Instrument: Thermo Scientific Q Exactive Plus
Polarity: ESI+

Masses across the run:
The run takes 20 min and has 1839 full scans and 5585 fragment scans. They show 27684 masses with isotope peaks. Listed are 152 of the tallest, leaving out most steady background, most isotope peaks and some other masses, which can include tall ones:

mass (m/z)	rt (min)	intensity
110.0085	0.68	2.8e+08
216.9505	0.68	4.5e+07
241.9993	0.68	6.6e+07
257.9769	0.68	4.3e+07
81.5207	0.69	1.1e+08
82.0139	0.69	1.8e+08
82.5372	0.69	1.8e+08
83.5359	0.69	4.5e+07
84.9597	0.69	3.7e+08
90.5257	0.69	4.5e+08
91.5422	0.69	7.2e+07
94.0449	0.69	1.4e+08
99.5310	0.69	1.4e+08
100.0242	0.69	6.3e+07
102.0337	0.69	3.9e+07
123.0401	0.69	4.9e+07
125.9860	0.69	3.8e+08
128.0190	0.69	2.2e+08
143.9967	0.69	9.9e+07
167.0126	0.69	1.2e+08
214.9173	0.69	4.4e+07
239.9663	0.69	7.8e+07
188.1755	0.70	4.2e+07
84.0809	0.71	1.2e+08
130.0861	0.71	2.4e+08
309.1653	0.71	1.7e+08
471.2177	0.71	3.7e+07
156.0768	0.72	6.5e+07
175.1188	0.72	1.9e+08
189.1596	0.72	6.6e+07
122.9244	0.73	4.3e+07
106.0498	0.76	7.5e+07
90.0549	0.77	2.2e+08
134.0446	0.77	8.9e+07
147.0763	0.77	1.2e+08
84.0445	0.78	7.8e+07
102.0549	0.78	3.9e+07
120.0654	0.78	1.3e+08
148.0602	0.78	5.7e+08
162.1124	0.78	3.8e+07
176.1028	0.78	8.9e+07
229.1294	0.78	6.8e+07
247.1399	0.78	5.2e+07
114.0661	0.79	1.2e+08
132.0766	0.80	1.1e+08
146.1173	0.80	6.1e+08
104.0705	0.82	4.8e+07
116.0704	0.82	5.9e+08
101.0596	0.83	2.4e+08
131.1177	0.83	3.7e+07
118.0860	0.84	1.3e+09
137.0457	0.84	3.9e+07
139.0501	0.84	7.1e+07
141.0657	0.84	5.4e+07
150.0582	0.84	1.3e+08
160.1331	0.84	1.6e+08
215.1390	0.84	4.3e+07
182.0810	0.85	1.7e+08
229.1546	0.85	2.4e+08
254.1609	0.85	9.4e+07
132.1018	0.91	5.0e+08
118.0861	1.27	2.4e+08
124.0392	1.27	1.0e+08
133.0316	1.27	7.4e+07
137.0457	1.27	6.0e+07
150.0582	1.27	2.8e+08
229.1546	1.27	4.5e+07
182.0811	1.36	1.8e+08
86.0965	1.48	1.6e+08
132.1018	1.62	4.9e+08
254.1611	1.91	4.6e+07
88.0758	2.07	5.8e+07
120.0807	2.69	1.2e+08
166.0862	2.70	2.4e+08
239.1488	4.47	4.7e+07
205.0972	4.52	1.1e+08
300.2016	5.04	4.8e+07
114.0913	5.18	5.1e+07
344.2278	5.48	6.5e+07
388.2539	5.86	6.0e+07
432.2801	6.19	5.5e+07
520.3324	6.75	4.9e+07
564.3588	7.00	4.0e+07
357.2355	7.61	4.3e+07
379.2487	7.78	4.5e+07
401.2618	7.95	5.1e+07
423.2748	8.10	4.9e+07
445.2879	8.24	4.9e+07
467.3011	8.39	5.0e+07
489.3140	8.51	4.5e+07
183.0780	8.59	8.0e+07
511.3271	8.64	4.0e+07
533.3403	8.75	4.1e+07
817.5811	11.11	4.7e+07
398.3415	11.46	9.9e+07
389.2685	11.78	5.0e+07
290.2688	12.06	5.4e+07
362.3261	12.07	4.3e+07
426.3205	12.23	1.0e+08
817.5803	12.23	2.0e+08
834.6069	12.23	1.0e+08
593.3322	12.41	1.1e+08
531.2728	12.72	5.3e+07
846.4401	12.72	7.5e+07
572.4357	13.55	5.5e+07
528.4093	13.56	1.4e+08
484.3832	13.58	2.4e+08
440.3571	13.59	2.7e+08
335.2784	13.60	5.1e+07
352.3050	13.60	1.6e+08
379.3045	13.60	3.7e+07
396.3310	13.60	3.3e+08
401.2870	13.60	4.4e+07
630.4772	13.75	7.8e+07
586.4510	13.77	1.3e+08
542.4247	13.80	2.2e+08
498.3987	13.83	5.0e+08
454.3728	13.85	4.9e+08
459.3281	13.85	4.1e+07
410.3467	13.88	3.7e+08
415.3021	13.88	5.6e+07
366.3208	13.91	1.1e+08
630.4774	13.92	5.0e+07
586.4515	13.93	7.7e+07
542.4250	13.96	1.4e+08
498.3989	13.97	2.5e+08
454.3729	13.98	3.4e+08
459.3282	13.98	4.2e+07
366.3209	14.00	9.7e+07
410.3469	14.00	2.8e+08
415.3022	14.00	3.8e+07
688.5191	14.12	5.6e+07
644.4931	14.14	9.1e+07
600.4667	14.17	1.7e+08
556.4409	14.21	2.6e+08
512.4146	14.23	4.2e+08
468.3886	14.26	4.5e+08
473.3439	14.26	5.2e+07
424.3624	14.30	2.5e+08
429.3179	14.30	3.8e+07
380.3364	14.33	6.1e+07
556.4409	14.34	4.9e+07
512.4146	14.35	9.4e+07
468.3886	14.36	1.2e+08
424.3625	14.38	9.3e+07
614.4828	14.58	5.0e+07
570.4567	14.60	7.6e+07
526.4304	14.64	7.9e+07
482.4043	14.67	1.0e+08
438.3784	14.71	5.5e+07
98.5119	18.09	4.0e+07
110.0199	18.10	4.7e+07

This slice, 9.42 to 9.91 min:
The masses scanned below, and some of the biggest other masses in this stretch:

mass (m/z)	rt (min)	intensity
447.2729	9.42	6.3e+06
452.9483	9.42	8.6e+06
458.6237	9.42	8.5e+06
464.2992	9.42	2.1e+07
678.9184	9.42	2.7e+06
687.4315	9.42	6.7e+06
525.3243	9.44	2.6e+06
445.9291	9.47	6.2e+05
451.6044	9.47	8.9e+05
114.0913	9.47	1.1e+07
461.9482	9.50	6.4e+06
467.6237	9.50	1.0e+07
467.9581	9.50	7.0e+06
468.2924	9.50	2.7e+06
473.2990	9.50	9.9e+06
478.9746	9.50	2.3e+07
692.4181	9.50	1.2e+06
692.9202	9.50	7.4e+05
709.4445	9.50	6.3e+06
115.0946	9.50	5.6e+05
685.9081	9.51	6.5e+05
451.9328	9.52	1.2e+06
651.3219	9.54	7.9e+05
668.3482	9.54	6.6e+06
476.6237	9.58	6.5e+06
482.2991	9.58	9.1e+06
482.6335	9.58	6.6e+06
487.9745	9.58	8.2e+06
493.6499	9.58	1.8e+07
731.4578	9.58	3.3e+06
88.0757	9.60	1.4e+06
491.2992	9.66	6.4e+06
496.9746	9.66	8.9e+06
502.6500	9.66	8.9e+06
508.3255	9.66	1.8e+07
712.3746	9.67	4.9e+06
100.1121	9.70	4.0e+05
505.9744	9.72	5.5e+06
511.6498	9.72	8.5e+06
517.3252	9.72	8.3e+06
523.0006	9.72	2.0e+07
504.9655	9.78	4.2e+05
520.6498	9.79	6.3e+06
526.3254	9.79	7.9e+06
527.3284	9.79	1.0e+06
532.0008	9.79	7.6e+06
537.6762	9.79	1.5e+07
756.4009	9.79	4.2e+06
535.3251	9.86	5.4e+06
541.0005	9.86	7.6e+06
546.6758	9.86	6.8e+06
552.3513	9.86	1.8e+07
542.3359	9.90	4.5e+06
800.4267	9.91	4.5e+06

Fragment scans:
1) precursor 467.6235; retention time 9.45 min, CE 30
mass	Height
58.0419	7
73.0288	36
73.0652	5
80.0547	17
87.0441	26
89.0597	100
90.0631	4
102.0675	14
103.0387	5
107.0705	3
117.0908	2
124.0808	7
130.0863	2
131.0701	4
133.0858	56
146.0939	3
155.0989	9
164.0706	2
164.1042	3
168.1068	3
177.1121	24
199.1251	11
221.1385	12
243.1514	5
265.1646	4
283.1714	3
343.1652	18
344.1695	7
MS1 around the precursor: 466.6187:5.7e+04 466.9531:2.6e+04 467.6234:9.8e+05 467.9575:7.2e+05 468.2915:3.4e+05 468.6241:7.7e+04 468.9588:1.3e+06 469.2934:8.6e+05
Reads as multiply charged ion. This ion alone may not settle the call. Estimated probability 0.90. The spectrum may be mixed.

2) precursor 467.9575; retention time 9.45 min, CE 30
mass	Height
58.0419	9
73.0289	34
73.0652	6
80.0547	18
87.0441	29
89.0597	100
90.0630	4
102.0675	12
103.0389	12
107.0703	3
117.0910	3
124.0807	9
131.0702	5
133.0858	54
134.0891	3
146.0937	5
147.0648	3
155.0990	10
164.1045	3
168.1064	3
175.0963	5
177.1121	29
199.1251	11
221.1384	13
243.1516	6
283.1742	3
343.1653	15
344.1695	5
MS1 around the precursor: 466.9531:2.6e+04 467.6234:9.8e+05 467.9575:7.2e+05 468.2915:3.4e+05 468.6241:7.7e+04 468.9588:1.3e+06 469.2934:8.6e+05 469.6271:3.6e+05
Fragments with one fitting formula: 131.0702 C6H11O3+, 103.0389 C4H7O3+, 89.0597 C4H9O2+, 87.0441 C4H7O2+, 73.0652 C4H9O+, 73.0289 C3H5O2+. No formula scored well. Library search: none. The spectrum may be mixed.

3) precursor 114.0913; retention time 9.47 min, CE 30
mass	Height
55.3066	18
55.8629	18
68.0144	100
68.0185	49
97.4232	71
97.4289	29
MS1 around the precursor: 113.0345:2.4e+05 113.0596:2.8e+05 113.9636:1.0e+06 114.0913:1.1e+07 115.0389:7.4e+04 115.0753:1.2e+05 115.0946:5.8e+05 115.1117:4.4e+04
Composition C6H12NO+; not identified further. Some main peaks are unassigned, so the spectrum may be mixed.

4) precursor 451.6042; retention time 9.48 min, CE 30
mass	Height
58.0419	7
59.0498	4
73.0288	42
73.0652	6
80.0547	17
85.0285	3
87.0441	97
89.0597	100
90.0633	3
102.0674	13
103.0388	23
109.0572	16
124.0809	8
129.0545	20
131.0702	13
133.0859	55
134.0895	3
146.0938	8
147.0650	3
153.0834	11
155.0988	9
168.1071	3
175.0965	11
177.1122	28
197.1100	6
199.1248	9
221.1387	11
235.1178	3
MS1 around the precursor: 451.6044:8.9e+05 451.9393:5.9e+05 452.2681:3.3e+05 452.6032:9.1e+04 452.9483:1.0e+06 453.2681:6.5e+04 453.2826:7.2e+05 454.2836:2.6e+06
Fragments with one fitting formula: 131.0702 C6H11O3+, 129.0545 C6H9O3+, 103.0388 C4H7O3+, 89.0597 C4H9O2+, 87.0441 C4H7O2+, 73.0652 C4H9O+, 73.0288 C3H5O2+. No formula scored well. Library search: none. The spectrum may be mixed.

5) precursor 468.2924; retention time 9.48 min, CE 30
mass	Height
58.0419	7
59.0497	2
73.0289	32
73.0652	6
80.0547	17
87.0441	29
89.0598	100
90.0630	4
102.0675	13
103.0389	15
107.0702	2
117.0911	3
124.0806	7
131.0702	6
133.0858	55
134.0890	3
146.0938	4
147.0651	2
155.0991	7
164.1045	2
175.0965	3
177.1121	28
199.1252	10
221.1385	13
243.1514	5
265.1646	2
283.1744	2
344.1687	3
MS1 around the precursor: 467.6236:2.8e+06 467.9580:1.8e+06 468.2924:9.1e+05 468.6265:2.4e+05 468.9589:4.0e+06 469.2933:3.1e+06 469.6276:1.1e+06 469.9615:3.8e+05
Fragments with one fitting formula: 131.0702 C6H11O3+, 103.0389 C4H7O3+, 89.0598 C4H9O2+, 87.0441 C4H7O2+, 73.0652 C4H9O+, 73.0289 C3H5O2+. No formula scored well. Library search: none. The spectrum may be mixed.

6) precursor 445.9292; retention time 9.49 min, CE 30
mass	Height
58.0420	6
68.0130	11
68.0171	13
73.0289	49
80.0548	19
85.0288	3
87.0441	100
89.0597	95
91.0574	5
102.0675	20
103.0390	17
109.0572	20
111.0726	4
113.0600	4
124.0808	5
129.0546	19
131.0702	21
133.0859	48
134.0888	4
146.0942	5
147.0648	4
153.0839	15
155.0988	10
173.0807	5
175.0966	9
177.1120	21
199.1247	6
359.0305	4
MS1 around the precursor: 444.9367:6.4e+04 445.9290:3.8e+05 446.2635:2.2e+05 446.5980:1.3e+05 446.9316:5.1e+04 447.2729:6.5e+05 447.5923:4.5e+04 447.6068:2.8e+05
Fragments with one fitting formula: 131.0702 C6H11O3+, 129.0546 C6H9O3+, 103.0390 C4H7O3+, 89.0597 C4H9O2+, 87.0441 C4H7O2+, 73.0289 C3H5O2+, 68.0130 C3H2NO+. No formula scored well. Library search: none.

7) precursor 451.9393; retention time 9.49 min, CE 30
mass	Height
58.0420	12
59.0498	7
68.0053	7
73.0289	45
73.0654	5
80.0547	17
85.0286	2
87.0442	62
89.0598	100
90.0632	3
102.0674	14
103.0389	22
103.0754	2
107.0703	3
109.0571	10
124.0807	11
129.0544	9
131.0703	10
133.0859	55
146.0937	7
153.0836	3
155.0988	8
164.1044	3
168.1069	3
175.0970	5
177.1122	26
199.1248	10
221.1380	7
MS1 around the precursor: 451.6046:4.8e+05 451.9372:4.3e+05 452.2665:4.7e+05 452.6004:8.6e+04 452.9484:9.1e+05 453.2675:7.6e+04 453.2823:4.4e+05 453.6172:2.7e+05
Fragments with one fitting formula: 131.0703 C6H11O3+, 129.0544 C6H9O3+, 103.0389 C4H7O3+, 89.0598 C4H9O2+, 87.0442 C4H7O2+, 73.0289 C3H5O2+, 59.0498 C3H7O+. No formula scored well. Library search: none. The spectrum may be mixed.

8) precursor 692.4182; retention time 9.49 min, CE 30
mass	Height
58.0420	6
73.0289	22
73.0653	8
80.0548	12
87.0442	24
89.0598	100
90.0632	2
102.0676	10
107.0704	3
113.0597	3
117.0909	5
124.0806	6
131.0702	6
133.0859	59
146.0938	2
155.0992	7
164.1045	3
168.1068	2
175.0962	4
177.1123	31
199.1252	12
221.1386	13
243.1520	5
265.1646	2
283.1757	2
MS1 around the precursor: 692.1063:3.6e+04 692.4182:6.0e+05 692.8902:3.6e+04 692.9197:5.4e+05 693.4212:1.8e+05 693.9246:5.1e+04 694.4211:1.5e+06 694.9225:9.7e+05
Fragments with one fitting formula: 131.0702 C6H11O3+, 117.0909 C6H13O2+, 89.0598 C4H9O2+, 87.0442 C4H7O2+, 73.0653 C4H9O+, 73.0289 C3H5O2+. No formula scored well. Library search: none. The spectrum may be mixed.

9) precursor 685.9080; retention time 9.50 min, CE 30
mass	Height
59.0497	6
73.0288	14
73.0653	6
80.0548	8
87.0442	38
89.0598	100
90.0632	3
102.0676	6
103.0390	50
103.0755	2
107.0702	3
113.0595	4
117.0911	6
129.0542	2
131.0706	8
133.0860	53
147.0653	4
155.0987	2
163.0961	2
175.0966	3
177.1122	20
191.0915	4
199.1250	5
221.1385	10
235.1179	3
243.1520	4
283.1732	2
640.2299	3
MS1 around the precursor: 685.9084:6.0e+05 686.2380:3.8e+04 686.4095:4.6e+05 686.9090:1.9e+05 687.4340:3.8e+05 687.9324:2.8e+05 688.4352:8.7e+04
Fragments with one fitting formula: 131.0706 C6H11O3+, 117.0911 C6H13O2+, 103.0390 C4H7O3+, 89.0598 C4H9O2+, 87.0442 C4H7O2+, 73.0653 C4H9O+, 73.0288 C3H5O2+, 59.0497 C3H7O+. No formula scored well. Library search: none.

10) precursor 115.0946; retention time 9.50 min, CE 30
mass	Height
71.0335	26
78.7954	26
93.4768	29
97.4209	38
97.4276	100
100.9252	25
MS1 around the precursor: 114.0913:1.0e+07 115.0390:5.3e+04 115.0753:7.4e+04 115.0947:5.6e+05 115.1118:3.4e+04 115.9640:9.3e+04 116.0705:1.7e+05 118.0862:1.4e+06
Ion formula probably C6H12NO+. What was isolated is the M+1 isotope of that ion.

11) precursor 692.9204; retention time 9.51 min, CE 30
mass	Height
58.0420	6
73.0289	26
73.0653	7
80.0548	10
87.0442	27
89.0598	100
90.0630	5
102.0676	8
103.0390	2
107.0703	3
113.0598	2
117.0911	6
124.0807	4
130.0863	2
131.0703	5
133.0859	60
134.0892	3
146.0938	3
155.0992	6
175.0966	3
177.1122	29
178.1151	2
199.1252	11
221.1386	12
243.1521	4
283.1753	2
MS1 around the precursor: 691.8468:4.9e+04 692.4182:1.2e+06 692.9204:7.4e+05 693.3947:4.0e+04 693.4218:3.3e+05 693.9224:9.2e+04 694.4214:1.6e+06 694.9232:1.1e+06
Fragments with one fitting formula: 131.0703 C6H11O3+, 117.0911 C6H13O2+, 89.0598 C4H9O2+, 87.0442 C4H7O2+, 73.0653 C4H9O+, 73.0289 C3H5O2+. No formula scored well. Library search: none. The spectrum may be mixed.

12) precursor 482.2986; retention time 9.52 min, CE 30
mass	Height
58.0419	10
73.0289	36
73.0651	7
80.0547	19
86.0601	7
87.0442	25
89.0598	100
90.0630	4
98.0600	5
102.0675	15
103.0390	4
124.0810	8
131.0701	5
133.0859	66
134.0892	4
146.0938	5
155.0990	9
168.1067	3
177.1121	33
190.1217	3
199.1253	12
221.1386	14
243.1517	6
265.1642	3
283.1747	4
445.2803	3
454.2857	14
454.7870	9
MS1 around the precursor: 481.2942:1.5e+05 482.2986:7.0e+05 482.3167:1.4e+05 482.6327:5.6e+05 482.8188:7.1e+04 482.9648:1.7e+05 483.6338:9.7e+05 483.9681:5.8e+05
Reads as multiply charged ion. This ion alone may not settle the call. Estimated probability 0.90. The spectrum may be mixed.

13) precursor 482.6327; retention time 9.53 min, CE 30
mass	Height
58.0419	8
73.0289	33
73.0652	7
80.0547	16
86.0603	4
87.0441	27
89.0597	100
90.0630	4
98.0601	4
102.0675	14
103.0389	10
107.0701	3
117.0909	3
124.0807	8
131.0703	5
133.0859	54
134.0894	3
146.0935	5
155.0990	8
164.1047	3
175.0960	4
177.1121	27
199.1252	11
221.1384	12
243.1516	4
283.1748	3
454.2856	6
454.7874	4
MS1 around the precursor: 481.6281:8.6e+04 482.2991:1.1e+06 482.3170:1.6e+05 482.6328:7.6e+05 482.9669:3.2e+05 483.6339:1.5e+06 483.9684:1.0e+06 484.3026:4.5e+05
Fragments with one fitting formula: 131.0703 C6H11O3+, 103.0389 C4H7O3+, 89.0597 C4H9O2+, 87.0441 C4H7O2+, 73.0652 C4H9O+, 73.0289 C3H5O2+. No formula scored well. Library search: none. The spectrum may be mixed.

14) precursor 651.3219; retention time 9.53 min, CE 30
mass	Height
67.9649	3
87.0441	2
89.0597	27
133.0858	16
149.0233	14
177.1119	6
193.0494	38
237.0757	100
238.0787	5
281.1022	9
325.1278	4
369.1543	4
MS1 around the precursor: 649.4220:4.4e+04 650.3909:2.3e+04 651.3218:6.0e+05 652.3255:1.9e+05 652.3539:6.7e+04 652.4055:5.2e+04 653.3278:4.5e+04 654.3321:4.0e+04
Ion C30H51O15+, likely [M+H]+ of C30H50O15; structure open. Estimated probability 0.88. Class: Benzene and substituted derivatives.
Peak assignments:
  89.0597 = C4H9O2+
  149.0233 = C8H5O3+
  177.1119 = C8H17O4+
  193.0494 = C10H9O4+
  237.0757 = C12H13O5+
  281.1022 = C14H17O6+
  325.1278 = C16H21O7+

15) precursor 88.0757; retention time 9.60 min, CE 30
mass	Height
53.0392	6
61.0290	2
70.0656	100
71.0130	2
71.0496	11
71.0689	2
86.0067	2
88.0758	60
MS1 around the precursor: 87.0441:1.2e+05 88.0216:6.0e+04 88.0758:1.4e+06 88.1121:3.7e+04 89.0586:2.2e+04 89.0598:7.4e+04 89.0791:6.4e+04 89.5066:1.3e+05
Ion C4H10NO+, likely [M+H]+ of C4H9NO; structure open. Estimated probability 0.95.
Peak assignments:
  53.0392 = C4H5+ (loss of H2O + NH3)
  70.0656 = C4H8N+ (loss of H2O)
  71.0496 = C4H7O+ (loss of NH3)
  88.0758 = precursor
Structure candidates for C4H9NO [M+H]+, most likely first:
  0.13 3-iminobutan-2-ol, CC(=N)C(C)O
  0.08 4-iminobutan-2-ol, CC(O)CC=N
  0.05 4-iminobutan-1-ol, N=CCCCO
  0.74 none of these

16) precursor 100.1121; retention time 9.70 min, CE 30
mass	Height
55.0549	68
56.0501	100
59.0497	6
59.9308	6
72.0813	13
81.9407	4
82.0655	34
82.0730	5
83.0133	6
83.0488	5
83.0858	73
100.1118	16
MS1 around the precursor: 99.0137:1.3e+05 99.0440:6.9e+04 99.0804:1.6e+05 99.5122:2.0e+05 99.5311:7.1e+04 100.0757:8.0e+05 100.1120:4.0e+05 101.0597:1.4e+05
Composition C6H14N+; not identified further. Estimated probability 1.00. Class: Organonitrogen compounds. Possibly formed in the source.
Peak assignments:
  55.0549 = C4H7+ (loss of C2H7N)
  56.0501 = C3H6N+ (loss of C3H8)
  72.0813 = C4H10N+ (loss of C2H4)
  83.0858 = C6H11+ (loss of NH3)
  100.1118 = precursor

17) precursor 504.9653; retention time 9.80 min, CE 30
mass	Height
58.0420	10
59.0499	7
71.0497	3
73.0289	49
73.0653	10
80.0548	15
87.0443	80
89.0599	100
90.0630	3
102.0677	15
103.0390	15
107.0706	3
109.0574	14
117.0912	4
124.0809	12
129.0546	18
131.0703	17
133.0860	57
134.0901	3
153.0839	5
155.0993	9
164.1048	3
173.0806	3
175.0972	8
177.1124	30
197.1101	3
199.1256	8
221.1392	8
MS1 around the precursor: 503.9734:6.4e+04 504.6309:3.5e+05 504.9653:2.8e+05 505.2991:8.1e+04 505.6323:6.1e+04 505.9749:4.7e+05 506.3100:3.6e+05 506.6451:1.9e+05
Fragments with one fitting formula: 131.0703 C6H11O3+, 129.0546 C6H9O3+, 103.0390 C4H7O3+, 89.0599 C4H9O2+, 87.0443 C4H7O2+, 73.0653 C4H9O+, 73.0289 C3H5O2+. No formula scored well. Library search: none. The spectrum may be mixed.

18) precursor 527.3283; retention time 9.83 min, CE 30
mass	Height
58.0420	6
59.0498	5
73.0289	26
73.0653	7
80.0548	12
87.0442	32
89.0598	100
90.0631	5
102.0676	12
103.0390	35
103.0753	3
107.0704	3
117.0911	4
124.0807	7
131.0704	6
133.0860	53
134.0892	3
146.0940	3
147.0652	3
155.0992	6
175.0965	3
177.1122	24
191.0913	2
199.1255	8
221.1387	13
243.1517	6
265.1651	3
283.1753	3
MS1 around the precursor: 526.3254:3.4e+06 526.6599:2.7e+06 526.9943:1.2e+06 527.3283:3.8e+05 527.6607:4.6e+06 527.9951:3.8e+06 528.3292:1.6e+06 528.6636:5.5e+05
Fragments with one fitting formula: 131.0704 C6H11O3+, 103.0390 C4H7O3+, 89.0598 C4H9O2+, 87.0442 C4H7O2+, 73.0653 C4H9O+, 73.0289 C3H5O2+. No formula scored well. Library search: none. The spectrum may be mixed.

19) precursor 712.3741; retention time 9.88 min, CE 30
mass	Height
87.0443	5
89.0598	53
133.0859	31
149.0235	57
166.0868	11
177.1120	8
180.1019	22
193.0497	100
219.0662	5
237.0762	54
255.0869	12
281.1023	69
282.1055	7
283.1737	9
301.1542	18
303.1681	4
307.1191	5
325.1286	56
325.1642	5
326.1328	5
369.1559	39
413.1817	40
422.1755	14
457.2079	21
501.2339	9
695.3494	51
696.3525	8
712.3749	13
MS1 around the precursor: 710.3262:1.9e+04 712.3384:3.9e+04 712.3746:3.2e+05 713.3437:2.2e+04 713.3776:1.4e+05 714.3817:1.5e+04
Ion formula probably C32H58NO16+. This ion alone may not settle the call. Estimated probability 0.67.
Peak assignments:
  87.0443 = C4H7O2+
  89.0598 = C4H9O2+
  149.0235 = C8H5O3+
  166.0868 = C9H12NO2+
  177.1120 = C8H17O4+
  180.1019 = C10H14NO2+
  193.0497 = C10H9O4+
  237.0762 = C12H13O5+
  255.0869 = C12H15O6+
  281.1023 = C14H17O6+
  325.1286 = C16H21O7+
  325.1642 = C17H25O6+
  369.1559 = C18H25O8+
  695.3494 = C32H55O16+ (loss of NH3)
  712.3749 = precursor

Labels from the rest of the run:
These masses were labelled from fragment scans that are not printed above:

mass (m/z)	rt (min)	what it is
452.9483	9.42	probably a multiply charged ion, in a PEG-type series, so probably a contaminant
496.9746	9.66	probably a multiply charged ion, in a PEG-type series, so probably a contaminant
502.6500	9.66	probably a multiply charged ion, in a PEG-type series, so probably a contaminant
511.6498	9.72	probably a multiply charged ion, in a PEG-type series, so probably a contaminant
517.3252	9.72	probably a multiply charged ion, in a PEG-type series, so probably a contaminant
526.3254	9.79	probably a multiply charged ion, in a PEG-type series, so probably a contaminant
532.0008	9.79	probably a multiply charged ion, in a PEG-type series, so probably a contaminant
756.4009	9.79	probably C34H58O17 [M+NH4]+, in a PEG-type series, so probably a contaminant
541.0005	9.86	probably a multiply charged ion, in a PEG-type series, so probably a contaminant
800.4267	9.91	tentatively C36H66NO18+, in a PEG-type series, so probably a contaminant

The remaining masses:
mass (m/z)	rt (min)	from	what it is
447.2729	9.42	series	likely a PEG-type polymer or detergent, in a series 44.026 Da apart in neutral mass
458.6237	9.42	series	likely a PEG-type polymer or detergent, in a series 44.026 Da apart in neutral mass
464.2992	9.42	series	likely a PEG-type polymer or detergent, in a series 44.026 Da apart in neutral mass
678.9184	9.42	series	likely a PEG-type polymer or detergent, in a series 44.026 Da apart in neutral mass
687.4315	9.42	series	likely a PEG-type polymer or detergent, in a series 44.026 Da apart in neutral mass
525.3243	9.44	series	likely a PEG-type polymer or detergent, in a series 44.026 Da apart in neutral mass
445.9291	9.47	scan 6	unassigned
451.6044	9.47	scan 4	unassigned
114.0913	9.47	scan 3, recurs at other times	probably C6H12NO+ (the spectrum may be mixed) (perhaps background, or a peak's tail)
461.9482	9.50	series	likely a PEG-type polymer or detergent, in a series 44.026 Da apart in neutral mass
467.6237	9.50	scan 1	probably a multiply charged ion, in a PEG-type series, so probably a contaminant
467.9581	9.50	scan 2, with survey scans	probably an isotope peak of 467.6237
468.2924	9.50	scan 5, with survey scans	probably an isotope peak of 467.6237
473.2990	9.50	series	likely a PEG-type polymer or detergent, in a series 44.026 Da apart in neutral mass
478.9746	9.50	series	likely a PEG-type polymer or detergent, in a series 44.026 Da apart in neutral mass
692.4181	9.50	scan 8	unassigned
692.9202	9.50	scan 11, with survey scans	probably an isotope peak of 692.4181
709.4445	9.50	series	likely a PEG-type polymer or detergent, in a series 44.026 Da apart in neutral mass
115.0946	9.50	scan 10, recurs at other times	perhaps an isotope peak of C6H12NO+ (perhaps background, or a peak's tail)
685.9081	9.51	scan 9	unassigned
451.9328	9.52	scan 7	unassigned
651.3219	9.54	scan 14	probably C30H50O15 [M+H]+
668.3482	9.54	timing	probably [M+NH4]+ of the molecule that gives 651.3219 (C30H50O15)
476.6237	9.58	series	likely a PEG-type polymer or detergent, in a series 44.026 Da apart in neutral mass
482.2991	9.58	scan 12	probably a multiply charged ion, in a PEG-type series, so probably a contaminant
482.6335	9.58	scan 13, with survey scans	probably an isotope peak of 482.2991
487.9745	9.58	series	likely a PEG-type polymer or detergent, in a series 44.026 Da apart in neutral mass
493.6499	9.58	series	likely a PEG-type polymer or detergent, in a series 44.026 Da apart in neutral mass
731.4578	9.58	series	likely a PEG-type polymer or detergent, in a series 44.026 Da apart in neutral mass
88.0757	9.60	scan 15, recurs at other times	probably C4H9NO [M+H]+ (perhaps background, or a peak's tail)
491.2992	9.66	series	likely a PEG-type polymer or detergent, in a series 44.026 Da apart in neutral mass
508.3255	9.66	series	likely a PEG-type polymer or detergent, in a series 44.026 Da apart in neutral mass
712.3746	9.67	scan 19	tentatively C32H58NO16+, in a PEG-type series, so probably a contaminant
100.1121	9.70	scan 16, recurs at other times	C6H14N+ (perhaps background, or a peak's tail)
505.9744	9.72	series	likely a PEG-type polymer or detergent, in a series 44.026 Da apart in neutral mass
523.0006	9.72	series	likely a PEG-type polymer or detergent, in a series 44.026 Da apart in neutral mass
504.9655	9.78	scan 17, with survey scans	probably an isotope peak of 504.6308
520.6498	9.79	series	likely a PEG-type polymer or detergent, in a series 44.026 Da apart in neutral mass
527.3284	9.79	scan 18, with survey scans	probably an isotope peak of 526.3254
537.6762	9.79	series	likely a PEG-type polymer or detergent, in a series 44.026 Da apart in neutral mass
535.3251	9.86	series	likely a PEG-type polymer or detergent, in a series 44.026 Da apart in neutral mass
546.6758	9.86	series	likely a PEG-type polymer or detergent, in a series 44.026 Da apart in neutral mass
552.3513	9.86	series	likely a PEG-type polymer or detergent, in a series 44.026 Da apart in neutral mass
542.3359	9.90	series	likely a PEG-type polymer or detergent, in a series 44.026 Da apart in neutral mass

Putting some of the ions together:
- At 9.54 min, 2 masses probably come from one molecule, C30H50O15: 651.3219 [M+H]+ and 668.3482 [M+NH4]+.